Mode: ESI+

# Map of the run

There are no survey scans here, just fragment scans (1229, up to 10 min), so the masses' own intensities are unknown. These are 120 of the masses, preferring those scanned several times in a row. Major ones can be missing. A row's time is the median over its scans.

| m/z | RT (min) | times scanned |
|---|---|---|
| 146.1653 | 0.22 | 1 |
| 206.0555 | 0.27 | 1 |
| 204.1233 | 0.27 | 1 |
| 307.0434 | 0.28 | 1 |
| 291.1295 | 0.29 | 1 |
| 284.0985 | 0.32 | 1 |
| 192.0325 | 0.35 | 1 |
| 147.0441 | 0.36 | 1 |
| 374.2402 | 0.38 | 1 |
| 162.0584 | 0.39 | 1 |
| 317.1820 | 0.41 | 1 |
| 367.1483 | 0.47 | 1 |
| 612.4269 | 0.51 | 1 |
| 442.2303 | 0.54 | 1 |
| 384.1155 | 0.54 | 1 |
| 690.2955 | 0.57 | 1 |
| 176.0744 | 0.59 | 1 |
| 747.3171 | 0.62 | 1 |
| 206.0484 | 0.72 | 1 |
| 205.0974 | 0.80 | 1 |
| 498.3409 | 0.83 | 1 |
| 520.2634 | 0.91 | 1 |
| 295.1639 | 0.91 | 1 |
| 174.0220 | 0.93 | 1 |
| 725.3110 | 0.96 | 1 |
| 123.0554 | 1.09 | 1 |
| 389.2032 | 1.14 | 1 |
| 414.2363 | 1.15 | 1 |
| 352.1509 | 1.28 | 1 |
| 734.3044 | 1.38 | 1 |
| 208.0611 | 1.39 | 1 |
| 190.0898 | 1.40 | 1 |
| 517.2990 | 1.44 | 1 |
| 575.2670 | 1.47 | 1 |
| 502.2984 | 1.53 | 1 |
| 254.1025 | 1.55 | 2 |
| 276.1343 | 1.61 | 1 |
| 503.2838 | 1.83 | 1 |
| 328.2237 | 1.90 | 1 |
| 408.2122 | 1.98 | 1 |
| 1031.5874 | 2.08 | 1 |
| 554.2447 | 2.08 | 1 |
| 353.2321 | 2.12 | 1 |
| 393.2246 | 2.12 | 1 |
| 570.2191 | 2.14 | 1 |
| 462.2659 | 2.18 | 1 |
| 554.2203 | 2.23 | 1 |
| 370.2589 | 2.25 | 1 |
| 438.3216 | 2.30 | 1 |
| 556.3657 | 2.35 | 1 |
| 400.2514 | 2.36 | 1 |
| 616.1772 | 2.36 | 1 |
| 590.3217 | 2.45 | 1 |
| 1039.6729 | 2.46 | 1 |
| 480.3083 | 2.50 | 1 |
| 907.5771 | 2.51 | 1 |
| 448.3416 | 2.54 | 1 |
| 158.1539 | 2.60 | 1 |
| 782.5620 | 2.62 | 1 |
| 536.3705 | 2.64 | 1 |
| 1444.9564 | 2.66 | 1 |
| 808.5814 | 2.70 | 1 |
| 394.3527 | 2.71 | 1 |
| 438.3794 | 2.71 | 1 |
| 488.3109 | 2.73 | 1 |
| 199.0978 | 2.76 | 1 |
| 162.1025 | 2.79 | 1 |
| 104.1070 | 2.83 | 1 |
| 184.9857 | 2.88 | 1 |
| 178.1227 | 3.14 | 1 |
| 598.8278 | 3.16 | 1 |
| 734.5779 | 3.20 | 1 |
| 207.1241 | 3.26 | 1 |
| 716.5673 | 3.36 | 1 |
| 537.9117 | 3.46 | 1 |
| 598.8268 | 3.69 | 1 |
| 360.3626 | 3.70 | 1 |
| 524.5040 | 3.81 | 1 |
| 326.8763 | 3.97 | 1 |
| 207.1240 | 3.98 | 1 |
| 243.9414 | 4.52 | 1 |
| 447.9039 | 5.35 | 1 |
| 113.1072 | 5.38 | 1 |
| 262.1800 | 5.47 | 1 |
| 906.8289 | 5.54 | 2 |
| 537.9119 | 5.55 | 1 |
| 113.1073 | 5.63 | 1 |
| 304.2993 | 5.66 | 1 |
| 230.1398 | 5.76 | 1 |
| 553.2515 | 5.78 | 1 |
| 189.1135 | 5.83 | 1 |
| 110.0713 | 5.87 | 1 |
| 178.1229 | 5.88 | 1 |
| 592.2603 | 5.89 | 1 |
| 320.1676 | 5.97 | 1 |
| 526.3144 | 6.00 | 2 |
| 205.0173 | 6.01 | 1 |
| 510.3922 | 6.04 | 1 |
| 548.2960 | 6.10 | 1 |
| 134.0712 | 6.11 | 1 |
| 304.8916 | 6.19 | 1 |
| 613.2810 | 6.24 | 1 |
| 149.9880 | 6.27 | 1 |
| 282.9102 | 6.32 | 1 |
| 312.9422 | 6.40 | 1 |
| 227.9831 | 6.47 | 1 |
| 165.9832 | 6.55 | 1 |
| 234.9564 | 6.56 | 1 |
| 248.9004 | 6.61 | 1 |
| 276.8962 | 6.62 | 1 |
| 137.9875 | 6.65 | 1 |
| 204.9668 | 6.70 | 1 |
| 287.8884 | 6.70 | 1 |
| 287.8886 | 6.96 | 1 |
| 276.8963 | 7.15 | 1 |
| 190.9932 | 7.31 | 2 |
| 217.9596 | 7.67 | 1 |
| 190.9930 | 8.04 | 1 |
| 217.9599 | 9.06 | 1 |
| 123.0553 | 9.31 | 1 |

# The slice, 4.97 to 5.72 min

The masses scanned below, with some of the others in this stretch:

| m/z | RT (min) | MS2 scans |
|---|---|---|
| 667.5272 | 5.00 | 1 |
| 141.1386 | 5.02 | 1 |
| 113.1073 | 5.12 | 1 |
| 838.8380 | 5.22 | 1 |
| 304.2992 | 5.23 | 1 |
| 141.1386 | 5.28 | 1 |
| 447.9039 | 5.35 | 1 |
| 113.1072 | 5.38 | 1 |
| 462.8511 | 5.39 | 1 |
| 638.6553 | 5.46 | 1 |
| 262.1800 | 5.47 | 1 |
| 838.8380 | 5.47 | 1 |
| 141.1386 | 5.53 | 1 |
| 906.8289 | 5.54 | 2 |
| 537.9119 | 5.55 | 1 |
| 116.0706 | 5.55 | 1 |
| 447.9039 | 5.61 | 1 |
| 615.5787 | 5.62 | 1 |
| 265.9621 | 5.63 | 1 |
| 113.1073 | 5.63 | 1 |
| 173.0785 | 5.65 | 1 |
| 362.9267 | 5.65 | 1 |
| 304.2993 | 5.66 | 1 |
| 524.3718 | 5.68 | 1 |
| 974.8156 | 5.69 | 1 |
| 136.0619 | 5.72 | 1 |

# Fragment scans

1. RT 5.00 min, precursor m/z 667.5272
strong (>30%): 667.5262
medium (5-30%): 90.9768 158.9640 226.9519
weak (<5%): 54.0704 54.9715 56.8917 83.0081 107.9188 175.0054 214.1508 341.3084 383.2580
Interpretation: Reads as inorganic or metal-containing ion. Confidence 0.65.

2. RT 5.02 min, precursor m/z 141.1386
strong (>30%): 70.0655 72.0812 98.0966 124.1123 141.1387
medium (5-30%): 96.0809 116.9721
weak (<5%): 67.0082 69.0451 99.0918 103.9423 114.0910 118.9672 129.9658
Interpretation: Ion C8H17N2+, likely [M+H]+ of C8H16N2; structure open. Confidence 0.71.
Annotated peaks:
69.0451 C3H5N2+ (loss of C5H12)
70.0655 C4H8N+ (loss of C4H9N)
72.0812 C4H10N+ (loss of C4H7N)
96.0809 C6H10N+ (loss of C2H7N)
98.0966 C6H12N+ (loss of C2H5N)
124.1123 C8H14N+ (loss of NH3)
141.1387 C8H17N2+ precursor

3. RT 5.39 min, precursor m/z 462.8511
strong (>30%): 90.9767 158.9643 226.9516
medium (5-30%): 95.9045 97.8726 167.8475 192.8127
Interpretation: Probably not a sample metabolite as such: salt cluster ion, C4H8O10Cl2Na6K+. Confidence 0.87.

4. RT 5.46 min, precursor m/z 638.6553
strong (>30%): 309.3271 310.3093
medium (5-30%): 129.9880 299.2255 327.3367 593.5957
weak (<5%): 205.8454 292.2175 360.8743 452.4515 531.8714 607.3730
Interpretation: Ranked ion formulas (unconfirmed): C40H84N3O2+ 0.10.

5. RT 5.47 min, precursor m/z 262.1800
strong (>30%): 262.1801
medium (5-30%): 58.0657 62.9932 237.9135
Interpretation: The ion is C16H24NO2+. Confidence 0.94.
Annotated peaks:
58.0657 C3H8N+
262.1801 C16H24NO2+ precursor

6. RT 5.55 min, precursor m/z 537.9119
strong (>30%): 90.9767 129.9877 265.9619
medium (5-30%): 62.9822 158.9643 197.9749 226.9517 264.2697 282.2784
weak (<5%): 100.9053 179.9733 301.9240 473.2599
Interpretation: Reads as inorganic or metal-containing ion. Confidence 0.80.

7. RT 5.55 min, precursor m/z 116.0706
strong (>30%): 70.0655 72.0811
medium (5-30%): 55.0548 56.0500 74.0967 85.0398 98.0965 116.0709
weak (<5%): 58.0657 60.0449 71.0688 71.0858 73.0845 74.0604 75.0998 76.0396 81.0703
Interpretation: Ion C5H10NO2+, likely [M+H]+ of C5H9NO2; structure open. Confidence 0.79.
Annotated peaks:
55.0548 C4H7+ (loss of CH3NO2)
56.0500 C3H6N+ (loss of C2H4O2)
70.0655 C4H8N+ (loss of CH2O2)
72.0811 C4H10N+ (loss of CO2)
116.0709 C5H10NO2+ precursor

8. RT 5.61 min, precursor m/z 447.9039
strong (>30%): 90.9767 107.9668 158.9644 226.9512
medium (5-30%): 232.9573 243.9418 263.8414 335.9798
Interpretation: Reads as inorganic or metal-containing ion. Confidence 0.80.

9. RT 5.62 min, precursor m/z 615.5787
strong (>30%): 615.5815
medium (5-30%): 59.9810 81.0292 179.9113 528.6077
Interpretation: Reads as inorganic or metal-containing ion. Confidence 0.65.

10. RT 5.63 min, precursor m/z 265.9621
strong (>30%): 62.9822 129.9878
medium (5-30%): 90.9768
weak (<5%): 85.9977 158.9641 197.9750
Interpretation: Reads as inorganic or metal-containing ion. Confidence 0.80.

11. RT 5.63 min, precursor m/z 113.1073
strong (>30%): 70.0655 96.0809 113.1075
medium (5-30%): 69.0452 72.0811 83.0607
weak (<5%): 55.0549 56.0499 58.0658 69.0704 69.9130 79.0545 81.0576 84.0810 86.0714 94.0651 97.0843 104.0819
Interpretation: Ion C6H13N2+, likely [M+H]+ of C6H12N2; structure open. Confidence 0.96.
Ranked candidates for C6H12N2 [M+H]+:
0.06 2,4,5-trimethyl-2,3-dihydro-1H-imidazole, CC1=C(C)NC(C)N1
0.06 5,6-dimethyl-1,2,3,6-tetrahydropyrazine, CC1=NCCNC1C
0.88 something else
Annotated peaks:
58.0658 C3H8N+ (loss of C3H5N)
69.0452 C3H5N2+ (loss of C3H8)
70.0655 C4H8N+ (loss of C2H5N)
72.0811 C4H10N+ (loss of C2H3N)
83.0607 C4H7N2+ (loss of C2H6)
96.0809 C6H10N+ (loss of NH3)
113.1075 C6H13N2+ precursor

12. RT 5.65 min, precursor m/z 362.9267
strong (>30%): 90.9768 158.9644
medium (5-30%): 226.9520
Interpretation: Reads as salt cluster ion. Confidence 0.94.

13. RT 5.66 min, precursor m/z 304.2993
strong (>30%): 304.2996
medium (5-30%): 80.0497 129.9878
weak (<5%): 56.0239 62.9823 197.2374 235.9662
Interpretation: Likely Cetylpyridinium, CCCCCCCCCCCCCCCC[n+]1ccccc1 or a close isomer (C21H38N, [M]+). Confidence 0.73.
Annotated peaks:
80.0497 C5H6N+
304.2996 C21H38N+ precursor

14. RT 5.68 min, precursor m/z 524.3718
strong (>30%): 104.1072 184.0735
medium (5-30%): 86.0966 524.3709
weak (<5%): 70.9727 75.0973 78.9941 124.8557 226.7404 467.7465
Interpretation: lysophosphatidylcholine; LPC 18:0; C26H54NO7P; [M+H]+.
Annotated peaks:
86.0966 C5H12N+
104.1072 C5H14NO+
184.0735 C5H15NO4P+
524.3709 C26H55NO7P+ precursor

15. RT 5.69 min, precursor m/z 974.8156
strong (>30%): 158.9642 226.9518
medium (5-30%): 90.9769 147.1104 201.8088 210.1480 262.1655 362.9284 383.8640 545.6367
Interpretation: Reads as salt cluster ion. Confidence 0.88.

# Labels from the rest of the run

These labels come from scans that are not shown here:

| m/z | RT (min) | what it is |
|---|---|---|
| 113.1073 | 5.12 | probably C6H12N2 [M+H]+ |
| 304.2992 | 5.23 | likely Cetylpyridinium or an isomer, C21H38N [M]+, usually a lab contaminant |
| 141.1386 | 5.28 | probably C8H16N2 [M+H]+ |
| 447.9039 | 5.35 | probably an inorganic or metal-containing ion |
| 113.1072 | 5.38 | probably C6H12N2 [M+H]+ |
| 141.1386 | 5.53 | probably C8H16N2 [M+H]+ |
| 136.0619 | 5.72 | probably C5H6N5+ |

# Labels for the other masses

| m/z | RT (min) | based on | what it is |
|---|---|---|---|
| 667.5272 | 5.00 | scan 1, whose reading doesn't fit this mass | unlabelled |
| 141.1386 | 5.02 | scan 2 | probably C8H16N2 [M+H]+ |
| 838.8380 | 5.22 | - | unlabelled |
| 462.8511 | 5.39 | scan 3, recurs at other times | probably a salt cluster ion (perhaps background, or a peak's tail) |
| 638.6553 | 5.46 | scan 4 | unlabelled |
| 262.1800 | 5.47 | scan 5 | C16H24NO2+ |
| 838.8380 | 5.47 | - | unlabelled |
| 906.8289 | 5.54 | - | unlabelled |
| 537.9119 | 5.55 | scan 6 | probably an inorganic or metal-containing ion |
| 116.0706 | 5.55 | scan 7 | probably C5H9NO2 [M+H]+ |
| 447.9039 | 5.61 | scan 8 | probably an inorganic or metal-containing ion |
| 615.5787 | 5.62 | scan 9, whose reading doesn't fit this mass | unlabelled |
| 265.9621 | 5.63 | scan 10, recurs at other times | probably an inorganic or metal-containing ion (perhaps background, or a peak's tail) |
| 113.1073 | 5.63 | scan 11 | probably C6H12N2 [M+H]+ |
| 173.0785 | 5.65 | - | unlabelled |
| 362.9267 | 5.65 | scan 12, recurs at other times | probably a salt cluster ion (perhaps background, or a peak's tail) |
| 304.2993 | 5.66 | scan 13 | likely Cetylpyridinium or an isomer, C21H38N [M]+, usually a lab contaminant |
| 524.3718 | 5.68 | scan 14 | LPC 18:0, C26H54NO7P [M+H]+ |
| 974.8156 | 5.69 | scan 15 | probably a salt cluster ion |